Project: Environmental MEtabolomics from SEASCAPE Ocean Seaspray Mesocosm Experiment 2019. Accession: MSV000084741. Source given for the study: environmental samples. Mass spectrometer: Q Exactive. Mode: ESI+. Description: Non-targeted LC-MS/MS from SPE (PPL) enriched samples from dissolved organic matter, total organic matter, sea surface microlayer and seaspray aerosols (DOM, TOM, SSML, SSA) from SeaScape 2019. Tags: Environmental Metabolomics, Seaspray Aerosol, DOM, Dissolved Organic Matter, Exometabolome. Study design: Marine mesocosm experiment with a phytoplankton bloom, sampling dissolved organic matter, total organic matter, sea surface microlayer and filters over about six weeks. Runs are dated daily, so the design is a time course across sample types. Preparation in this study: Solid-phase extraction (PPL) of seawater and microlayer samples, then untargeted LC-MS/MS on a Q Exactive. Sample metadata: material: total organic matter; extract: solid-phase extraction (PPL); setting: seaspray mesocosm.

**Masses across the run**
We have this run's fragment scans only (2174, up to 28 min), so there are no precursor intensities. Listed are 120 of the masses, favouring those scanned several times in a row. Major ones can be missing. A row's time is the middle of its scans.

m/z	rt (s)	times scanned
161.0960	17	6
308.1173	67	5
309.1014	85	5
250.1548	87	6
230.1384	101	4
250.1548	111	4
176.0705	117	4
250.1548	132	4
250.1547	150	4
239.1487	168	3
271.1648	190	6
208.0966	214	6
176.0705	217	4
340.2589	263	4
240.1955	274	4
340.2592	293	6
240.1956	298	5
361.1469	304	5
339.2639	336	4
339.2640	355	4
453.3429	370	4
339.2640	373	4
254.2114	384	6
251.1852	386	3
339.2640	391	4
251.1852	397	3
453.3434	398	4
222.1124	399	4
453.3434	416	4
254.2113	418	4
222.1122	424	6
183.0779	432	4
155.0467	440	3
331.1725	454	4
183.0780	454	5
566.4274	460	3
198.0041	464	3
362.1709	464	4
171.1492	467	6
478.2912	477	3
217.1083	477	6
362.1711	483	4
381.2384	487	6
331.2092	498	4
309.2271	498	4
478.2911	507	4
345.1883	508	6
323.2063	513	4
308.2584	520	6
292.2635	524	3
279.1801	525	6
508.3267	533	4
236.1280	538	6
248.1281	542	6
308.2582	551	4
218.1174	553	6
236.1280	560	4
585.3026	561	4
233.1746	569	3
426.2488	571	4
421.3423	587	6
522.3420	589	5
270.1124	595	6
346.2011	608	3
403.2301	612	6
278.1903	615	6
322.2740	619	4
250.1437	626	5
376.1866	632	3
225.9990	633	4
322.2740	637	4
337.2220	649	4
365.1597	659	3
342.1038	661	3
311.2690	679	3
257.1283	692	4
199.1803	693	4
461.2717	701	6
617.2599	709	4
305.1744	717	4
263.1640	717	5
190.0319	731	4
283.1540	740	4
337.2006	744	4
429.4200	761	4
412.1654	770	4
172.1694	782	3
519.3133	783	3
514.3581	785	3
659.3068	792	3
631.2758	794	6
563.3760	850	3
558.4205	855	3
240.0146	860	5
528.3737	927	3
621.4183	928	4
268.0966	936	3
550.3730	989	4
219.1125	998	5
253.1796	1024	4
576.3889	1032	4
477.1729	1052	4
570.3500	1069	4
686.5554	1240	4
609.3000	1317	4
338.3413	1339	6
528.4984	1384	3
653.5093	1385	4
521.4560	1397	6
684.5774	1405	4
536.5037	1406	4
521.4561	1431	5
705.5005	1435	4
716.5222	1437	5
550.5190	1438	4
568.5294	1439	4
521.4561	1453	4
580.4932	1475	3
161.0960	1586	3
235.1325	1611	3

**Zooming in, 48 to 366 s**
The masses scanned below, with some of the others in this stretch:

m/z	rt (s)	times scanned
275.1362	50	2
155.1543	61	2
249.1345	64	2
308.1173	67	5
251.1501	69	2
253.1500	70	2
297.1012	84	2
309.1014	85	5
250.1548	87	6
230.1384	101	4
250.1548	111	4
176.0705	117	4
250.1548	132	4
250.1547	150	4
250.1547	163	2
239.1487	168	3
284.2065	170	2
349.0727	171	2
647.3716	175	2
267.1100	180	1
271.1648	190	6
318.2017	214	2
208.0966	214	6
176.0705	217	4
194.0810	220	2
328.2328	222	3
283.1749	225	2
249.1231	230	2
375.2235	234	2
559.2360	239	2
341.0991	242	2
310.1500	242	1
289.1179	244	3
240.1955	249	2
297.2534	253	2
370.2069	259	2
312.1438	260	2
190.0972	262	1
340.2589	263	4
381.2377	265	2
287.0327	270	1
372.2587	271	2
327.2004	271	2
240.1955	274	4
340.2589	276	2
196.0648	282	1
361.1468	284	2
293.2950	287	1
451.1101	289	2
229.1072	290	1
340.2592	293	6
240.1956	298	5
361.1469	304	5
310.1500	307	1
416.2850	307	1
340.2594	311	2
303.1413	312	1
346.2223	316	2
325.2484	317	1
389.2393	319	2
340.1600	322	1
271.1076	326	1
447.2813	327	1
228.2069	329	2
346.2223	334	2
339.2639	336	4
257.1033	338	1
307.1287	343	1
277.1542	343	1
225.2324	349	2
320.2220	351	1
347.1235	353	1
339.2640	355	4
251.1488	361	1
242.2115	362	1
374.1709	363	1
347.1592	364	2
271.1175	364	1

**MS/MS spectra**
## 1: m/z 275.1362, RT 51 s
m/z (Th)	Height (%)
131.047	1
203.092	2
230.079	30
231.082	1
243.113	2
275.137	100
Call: Ion formula probably C13H20N2NaO3+. A better scan would help confirm this. (p = 0.77).
Assigned peaks:
  230.079: C11H13NNaO3+
  275.137: C13H20N2NaO3+ (precursor)

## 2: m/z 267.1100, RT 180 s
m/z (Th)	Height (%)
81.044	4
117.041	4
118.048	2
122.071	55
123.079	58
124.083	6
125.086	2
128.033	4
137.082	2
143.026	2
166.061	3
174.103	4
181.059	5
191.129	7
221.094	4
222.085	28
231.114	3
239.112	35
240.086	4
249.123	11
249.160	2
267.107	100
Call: Low-mass fragments fit 122.071 C6H8N3+, 81.044 C4H5N2+.

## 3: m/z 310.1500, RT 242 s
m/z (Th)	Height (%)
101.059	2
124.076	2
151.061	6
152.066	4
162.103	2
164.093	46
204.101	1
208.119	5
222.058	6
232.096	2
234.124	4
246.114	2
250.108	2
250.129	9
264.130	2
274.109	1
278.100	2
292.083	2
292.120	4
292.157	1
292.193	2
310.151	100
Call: Losses from the precursor: C2H4O2 to 250.129, C6H10O4 to 164.093. Low-mass fragments fit 164.093 C7H10N5+, 151.061 C6H7N4O+, 101.059 C5H9O2+.

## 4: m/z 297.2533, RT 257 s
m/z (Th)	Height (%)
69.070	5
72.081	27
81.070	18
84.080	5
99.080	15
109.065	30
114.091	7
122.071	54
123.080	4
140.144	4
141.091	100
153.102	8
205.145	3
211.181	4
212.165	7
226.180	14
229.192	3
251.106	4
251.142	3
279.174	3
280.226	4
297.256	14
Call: Likely formula C17H32N2O2 ([M+H]+, ion C17H33N2O2+). (p = 0.85).
Assigned peaks:
  69.070: C5H9+
  72.081: C4H10N+
  81.070: C6H9+
  84.080: C5H10N+
  99.080: C6H11O+
  109.065: C7H9O+
  114.091: C6H12NO+
  123.080: C8H11O+
  141.091: C8H13O2+
  153.102: C8H13N2O+
  212.165: C12H22NO2+
  226.180: C13H24NO2+
  280.226: C17H30NO2+
  297.256: C17H33N2O2+ (precursor)

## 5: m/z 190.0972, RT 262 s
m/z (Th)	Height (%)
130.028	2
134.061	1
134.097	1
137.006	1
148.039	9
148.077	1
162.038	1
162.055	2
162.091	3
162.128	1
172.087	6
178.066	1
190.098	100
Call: Ion formula probably C10H12N3O+.

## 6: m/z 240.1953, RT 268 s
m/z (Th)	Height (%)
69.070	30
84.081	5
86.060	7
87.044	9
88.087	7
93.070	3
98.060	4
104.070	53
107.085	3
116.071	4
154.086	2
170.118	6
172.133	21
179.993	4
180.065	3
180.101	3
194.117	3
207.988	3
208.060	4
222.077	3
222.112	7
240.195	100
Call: Likely formula C14H25NO2 ([M+H]+, ion C14H26NO2+). (p = 0.82).
Possible structures for C14H25NO2 [M+H]+ (probability):
  CC(C)=CCN(CC=C(C)C)CCCC(=O)O (in silico) (11%)
  other (89%)
Assigned peaks:
  69.070: C5H9+
  84.081: C5H10N+
  86.060: C4H8NO+
  87.044: C4H7O2+
  93.070: C7H9+
  98.060: C5H8NO+
  104.070: C4H10NO2+
  107.085: C8H11+
  116.071: C5H10NO2+
  154.086: C8H12NO2+
  170.118: C9H16NO2+
  172.133: C9H18NO2+
  240.195: C14H26NO2+ (precursor)

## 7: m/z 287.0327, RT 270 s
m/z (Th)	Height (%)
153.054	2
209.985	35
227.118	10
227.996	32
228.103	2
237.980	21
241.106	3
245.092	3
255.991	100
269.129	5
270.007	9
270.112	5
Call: Ion formula probably C10H11N2O6S+. (p = 0.80).
Assigned peaks:
  227.996: C8H6NO5S+
  255.991: C9H6NO6S+
  270.007: C10H8NO6S+

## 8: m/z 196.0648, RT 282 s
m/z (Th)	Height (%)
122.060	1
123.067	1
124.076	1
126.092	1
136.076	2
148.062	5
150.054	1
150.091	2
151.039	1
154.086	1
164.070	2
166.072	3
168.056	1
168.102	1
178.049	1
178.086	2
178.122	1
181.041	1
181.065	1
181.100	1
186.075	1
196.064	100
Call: Likely formula C7H9N5S ([M+H]+, ion C7H10N5S+).

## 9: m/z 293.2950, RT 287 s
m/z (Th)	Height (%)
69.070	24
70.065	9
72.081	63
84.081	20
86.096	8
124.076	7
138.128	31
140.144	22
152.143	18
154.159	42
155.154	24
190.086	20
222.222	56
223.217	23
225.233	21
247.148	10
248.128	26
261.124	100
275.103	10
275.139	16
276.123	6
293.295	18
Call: The ion is C19H37N2+. (p = 0.99).
Assigned peaks:
  69.070: C5H9+
  70.065: C4H8N+
  72.081: C4H10N+
  84.081: C5H10N+
  86.096: C5H12N+
  138.128: C9H16N+
  140.144: C9H18N+
  152.143: C10H18N+
  154.159: C10H20N+
  155.154: C9H19N2+
  222.222: C15H28N+
  223.217: C14H27N2+
  225.233: C14H29N2+
  293.295: C19H37N2+ (precursor)

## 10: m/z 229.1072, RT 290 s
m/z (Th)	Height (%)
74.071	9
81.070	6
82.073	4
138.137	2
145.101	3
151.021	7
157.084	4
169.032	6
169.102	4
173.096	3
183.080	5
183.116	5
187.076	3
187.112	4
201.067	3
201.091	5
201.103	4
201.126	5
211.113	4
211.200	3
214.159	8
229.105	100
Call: Low-mass fragments fit 81.070 C6H9+, 74.071 C2H8N3+.

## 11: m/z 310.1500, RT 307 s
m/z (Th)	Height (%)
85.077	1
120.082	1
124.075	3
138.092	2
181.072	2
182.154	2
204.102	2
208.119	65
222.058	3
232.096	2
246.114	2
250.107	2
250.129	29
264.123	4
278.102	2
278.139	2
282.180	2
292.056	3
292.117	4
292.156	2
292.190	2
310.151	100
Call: Ion formula probably C13H20N5O4+. (p = 0.60).
Assigned peaks:
  124.075: C7H10NO+
  208.119: C9H14N5O+
  250.129: C11H16N5O2+
  310.151: C13H20N5O4+ (precursor)

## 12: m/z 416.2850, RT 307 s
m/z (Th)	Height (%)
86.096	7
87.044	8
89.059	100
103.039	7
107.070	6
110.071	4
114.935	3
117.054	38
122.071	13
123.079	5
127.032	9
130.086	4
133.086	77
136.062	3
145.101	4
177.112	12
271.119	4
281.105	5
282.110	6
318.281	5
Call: Likely formula C18H38O9 ([M+NH4]+, ion C18H42NO9+). (p = 0.81).
Assigned peaks:
  87.044: C4H7O2+
  89.059: C4H9O2+
  103.039: C4H7O3+
  107.070: C4H11O3+
  117.054: C5H9O3+
  133.086: C6H13O3+
  177.112: C8H17O4+

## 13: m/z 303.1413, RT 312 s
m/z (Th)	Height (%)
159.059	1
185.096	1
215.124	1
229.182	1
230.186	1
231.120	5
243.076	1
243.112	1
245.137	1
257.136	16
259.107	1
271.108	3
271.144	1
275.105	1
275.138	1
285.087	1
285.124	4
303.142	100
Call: Losses from the precursor: CH2O2 to 257.136. Ranked ion formulas (unconfirmed): C18H23O2S+ 0.26.

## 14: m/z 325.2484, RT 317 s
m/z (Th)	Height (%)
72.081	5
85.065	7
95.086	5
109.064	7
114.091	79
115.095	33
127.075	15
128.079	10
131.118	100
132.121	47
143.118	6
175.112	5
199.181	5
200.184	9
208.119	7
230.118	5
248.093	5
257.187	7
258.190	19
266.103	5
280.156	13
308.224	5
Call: Likely formula C18H32N2O3 ([M+H]+, ion C18H33N2O3+). (p = 0.87).
Assigned peaks:
  72.081: C4H10N+
  85.065: C5H9O+
  95.086: C7H11+
  109.064: C7H9O+
  114.091: C6H12NO+
  127.075: C7H11O2+
  131.118: C6H15N2O+
  143.118: C7H15N2O+
  175.112: C12H15O+
  199.181: C11H23N2O+
  257.187: C13H25N2O3+

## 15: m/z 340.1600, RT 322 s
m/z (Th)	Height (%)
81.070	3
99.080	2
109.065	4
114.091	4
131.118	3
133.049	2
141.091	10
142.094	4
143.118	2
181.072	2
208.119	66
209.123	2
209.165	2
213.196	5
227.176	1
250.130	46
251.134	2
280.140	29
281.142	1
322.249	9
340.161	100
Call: Low-mass fragments fit 141.091 C8H13O2+, 114.091 C6H12NO+, 109.065 C7H9O+.

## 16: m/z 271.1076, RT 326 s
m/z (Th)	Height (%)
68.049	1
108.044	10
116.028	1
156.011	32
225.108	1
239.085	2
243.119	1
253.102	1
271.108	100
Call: Ion formula probably C15H15N2O3+. The call may need more than this one scan.

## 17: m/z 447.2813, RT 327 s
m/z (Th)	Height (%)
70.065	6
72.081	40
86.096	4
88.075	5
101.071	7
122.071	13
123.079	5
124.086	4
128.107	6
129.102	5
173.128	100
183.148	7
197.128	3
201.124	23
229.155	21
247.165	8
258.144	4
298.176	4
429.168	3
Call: Low-mass fragments fit 173.128 C8H17N2O2+, 128.107 C7H14NO+, 122.071 C6H8N3+, 101.071 C4H9N2O+, 88.075 C4H10NO+, 72.081 C4H10N+, 70.065 C4H8N+. Ranked ion formulas (unconfirmed): C20H39N4O7+ 0.18.

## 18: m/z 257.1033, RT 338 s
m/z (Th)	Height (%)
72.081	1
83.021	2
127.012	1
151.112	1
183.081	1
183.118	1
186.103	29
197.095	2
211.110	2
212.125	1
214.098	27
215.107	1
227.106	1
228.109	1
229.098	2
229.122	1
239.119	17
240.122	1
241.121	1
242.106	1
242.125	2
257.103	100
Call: Ion formula probably C13H13N4O2+. A better scan would help confirm this. (p = 0.73).
Possible structures for C13H12N4O2 [M+H]+ (probability):
  Lumiflavin, Cc1cc2nc3c(O)nc(=O)nc-3n(C)c2cc1C (12%)
  1,7,8-trimethylbenzo[g]pteridine-2,4-dione, Cc1cc2nc3c(=O)[nH]c(=O)n(C)c3nc2cc1C (3%)
  other (85%)
Assigned peaks:
  186.103: C11H12N3+
  214.098: C12H12N3O+
  257.103: C13H13N4O2+ (precursor)

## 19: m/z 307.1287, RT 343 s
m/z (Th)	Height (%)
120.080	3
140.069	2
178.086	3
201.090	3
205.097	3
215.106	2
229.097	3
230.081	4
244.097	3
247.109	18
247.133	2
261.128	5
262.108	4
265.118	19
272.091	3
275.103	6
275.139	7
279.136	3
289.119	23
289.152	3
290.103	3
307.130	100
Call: Likely formula C15H18N2O5 ([M+H]+, ion C15H19N2O5+). (p = 0.84).
Assigned peaks:
  120.080: C8H10N+
  178.086: C10H12NO2+
  205.097: C11H13N2O2+
  215.106: C14H15O2+
  229.097: C13H13N2O2+
  230.081: C13H12NO3+
  244.097: C14H14NO3+
  262.108: C14H16NO4+
  265.118: C13H17N2O4+
  272.091: C15H14NO4+
  275.103: C14H15N2O4+
  289.119: C15H17N2O4+
  290.103: C15H16NO5+
  307.130: C15H19N2O5+ (precursor)

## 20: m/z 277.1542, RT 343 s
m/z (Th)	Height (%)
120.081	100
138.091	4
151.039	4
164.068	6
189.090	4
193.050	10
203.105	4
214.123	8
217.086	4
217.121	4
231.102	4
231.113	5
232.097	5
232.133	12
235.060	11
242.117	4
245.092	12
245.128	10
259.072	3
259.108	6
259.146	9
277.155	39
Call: Likely formula C15H20N2O3 ([M+H]+, ion C15H21N2O3+). (p = 0.79).
Assigned peaks:
  120.081: C8H10N+
  151.039: C8H7O3+
  214.123: C14H16NO+
  217.121: C14H17O2+
  231.102: C14H15O3+
  231.113: C13H15N2O2+
  232.097: C13H14NO3+
  232.133: C14H18NO2+
  245.128: C14H17N2O2+
  277.155: C15H21N2O3+ (precursor)

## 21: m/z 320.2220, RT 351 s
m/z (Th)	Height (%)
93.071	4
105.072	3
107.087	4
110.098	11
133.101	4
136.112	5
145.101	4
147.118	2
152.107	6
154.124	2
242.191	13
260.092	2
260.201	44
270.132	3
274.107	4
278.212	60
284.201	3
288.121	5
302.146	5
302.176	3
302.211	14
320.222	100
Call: The ion is C19H30NO3+. (p = 1.00).
Assigned peaks:
  133.101: C10H13+
  136.112: C9H14N+
  145.101: C11H13+
  152.107: C9H14NO+
  242.191: C17H24N+
  260.201: C17H26NO+
  278.212: C17H28NO2+
  284.201: C19H26NO+
  302.211: C19H28NO2+
  320.222: C19H30NO3+ (precursor)

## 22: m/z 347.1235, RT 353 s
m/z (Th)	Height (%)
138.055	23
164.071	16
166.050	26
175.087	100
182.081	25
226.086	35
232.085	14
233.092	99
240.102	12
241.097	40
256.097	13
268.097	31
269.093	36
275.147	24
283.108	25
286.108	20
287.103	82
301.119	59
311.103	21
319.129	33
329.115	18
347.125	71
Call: Likely formula C17H18N2O6 ([M+H]+, ion C17H19N2O6+). (p = 0.76).
Assigned peaks:
  138.055: C7H8NO2+
  164.071: C9H10NO2+
  166.050: C8H8NO3+
  175.087: C10H11N2O+
  182.081: C9H12NO3+
  226.086: C14H12NO2+
  232.085: C12H12N2O3+•
  233.092: C12H13N2O3+
  240.102: C15H14NO2+
  241.097: C14H13N2O2+
  256.097: C15H14NO3+
  268.097: C16H14NO3+
  269.093: C15H13N2O3+
  283.108: C16H15N2O3+
  286.108: C16H16NO4+
  287.103: C15H15N2O4+
  301.119: C16H17N2O4+
  311.103: C17H15N2O4+
  319.129: C16H19N2O5+
  347.125: C17H19N2O6+ (precursor)

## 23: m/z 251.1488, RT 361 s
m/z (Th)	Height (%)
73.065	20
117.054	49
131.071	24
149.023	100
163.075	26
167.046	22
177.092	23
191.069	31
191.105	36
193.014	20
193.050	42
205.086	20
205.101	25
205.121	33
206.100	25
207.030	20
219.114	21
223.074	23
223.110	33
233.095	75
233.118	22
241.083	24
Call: Ion formula probably C11H23O6+. The call may need more than this one scan.

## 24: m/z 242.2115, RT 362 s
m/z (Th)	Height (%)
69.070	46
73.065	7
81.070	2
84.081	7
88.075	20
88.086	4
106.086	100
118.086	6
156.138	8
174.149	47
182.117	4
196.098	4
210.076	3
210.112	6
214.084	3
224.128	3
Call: The ion is C14H28NO2+. (p = 0.99).
Assigned peaks:
  69.070: C5H9+
  73.065: C4H9O+
  84.081: C5H10N+
  88.075: C4H10NO+
  106.086: C4H12NO2+
  118.086: C5H12NO2+
  156.138: C9H18NO+
  174.149: C9H20NO2+

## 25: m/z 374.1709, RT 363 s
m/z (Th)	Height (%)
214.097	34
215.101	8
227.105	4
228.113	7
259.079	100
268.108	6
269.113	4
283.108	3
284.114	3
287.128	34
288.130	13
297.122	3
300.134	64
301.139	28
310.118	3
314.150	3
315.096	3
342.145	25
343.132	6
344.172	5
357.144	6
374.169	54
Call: Likely formula C19H23N3O5 ([M+H]+, ion C19H24N3O5+). A better scan would help confirm this. (p = 0.89).
Assigned peaks:
  214.097: C12H12N3O+
  228.113: C13H14N3O+
  268.108: C15H14N3O2+
  287.128: C17H19O4+
  300.134: C16H18N3O3+
  342.145: C18H20N3O4+
  357.144: C19H21N2O5+
  374.169: C19H24N3O5+ (precursor)

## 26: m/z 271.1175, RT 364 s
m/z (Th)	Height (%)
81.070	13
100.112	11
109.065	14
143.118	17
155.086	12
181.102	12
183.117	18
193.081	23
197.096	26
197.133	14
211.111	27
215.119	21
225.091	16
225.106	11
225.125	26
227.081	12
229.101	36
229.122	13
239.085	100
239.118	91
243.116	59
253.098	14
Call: Losses from the precursor: C6H10O5 to 109.065. Low-mass fragments fit 109.065 C7H9O+, 100.112 C6H14N+, 81.070 C6H9+.

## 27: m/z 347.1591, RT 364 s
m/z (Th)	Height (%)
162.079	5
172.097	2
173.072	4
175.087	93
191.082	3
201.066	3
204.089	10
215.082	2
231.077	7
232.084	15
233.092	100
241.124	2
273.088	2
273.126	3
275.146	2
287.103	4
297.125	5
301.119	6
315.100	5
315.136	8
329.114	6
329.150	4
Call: Likely formula C18H22N2O5 ([M+H]+, ion C18H23N2O5+). (p = 0.75).
Assigned peaks:
  175.087: C10H11N2O+
  204.089: C11H12N2O2+•
  231.077: C12H11N2O3+
  232.084: C12H12N2O3+•
  233.092: C12H13N2O3+
  287.103: C15H15N2O4+
  301.119: C16H17N2O4+

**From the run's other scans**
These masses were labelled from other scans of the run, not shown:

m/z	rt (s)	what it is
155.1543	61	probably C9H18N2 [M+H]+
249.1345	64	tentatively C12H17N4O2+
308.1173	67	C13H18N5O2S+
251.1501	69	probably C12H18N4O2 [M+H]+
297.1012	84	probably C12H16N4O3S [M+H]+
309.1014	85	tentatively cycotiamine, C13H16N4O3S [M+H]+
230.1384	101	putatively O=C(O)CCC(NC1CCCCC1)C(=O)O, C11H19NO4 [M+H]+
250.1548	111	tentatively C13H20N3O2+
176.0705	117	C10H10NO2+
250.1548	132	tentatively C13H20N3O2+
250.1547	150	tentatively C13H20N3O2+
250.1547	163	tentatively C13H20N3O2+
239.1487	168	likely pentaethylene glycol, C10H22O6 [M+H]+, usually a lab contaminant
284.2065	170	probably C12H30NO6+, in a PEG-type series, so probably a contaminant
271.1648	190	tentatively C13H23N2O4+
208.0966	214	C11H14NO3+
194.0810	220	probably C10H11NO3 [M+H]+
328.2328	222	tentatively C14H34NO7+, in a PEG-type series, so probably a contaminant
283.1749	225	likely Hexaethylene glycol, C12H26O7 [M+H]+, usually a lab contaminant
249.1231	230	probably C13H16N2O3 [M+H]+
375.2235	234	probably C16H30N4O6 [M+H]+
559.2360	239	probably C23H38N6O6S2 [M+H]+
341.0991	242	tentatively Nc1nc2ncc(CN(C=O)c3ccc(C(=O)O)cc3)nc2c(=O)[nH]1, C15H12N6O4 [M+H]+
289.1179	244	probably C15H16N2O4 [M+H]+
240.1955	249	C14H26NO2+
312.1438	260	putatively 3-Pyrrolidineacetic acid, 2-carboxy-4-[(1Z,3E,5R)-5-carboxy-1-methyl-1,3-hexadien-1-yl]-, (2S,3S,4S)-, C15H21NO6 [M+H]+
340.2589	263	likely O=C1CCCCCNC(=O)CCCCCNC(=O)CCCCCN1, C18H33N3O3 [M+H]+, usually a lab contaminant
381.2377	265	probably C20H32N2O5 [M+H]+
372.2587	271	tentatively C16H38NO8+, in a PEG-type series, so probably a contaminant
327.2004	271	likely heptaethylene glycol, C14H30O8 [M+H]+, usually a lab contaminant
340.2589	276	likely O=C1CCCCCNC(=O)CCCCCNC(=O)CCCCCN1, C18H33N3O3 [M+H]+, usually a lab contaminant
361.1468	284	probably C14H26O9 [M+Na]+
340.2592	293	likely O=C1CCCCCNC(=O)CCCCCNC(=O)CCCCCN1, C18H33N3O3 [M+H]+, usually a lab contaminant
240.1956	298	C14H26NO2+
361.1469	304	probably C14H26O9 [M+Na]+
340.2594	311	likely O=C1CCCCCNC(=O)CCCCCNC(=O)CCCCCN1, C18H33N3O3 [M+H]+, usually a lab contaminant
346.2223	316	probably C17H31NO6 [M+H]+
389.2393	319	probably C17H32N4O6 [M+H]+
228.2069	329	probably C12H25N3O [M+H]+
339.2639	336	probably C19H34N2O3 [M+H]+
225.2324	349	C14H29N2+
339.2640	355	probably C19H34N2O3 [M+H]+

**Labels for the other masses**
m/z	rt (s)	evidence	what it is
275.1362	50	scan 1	tentatively C13H20N2NaO3+
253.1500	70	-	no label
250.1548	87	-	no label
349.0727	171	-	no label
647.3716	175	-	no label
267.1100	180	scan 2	no label
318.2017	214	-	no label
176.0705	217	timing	probably [M+H-H2O]+ of the molecule that gives 194.0810 (C10H11NO3)
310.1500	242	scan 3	no label
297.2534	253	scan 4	probably C17H32N2O2 [M+H]+
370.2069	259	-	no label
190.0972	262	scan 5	tentatively C10H12N3O+
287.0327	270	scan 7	tentatively C10H11N2O6S+
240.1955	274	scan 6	probably C14H25NO2 [M+H]+
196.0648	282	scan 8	probably C7H9N5S [M+H]+
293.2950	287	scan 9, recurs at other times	C19H37N2+ (perhaps background, or a peak's tail)
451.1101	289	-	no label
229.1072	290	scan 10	no label
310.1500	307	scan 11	tentatively C13H20N5O4+
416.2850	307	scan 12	probably C18H38O9 [M+NH4]+, in a PEG-type series, so probably a contaminant
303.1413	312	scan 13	no label
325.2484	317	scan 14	probably C18H32N2O3 [M+H]+
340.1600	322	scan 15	no label
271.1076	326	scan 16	tentatively C15H15N2O3+
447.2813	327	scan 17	no label
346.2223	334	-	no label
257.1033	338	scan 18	tentatively C13H13N4O2+
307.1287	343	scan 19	probably C15H18N2O5 [M+H]+
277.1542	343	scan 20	probably C15H20N2O3 [M+H]+
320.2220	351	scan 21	C19H30NO3+
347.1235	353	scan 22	probably C17H18N2O6 [M+H]+
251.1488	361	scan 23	tentatively C11H23O6+
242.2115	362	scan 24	C14H28NO2+
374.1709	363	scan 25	probably C19H23N3O5 [M+H]+
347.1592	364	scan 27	probably C18H22N2O5 [M+H]+
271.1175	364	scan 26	no label

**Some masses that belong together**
- At 220 s, 2 masses probably come from one molecule, C10H11NO3: 194.0810 [M+H]+ and 176.0705 [M+H-H2O]+.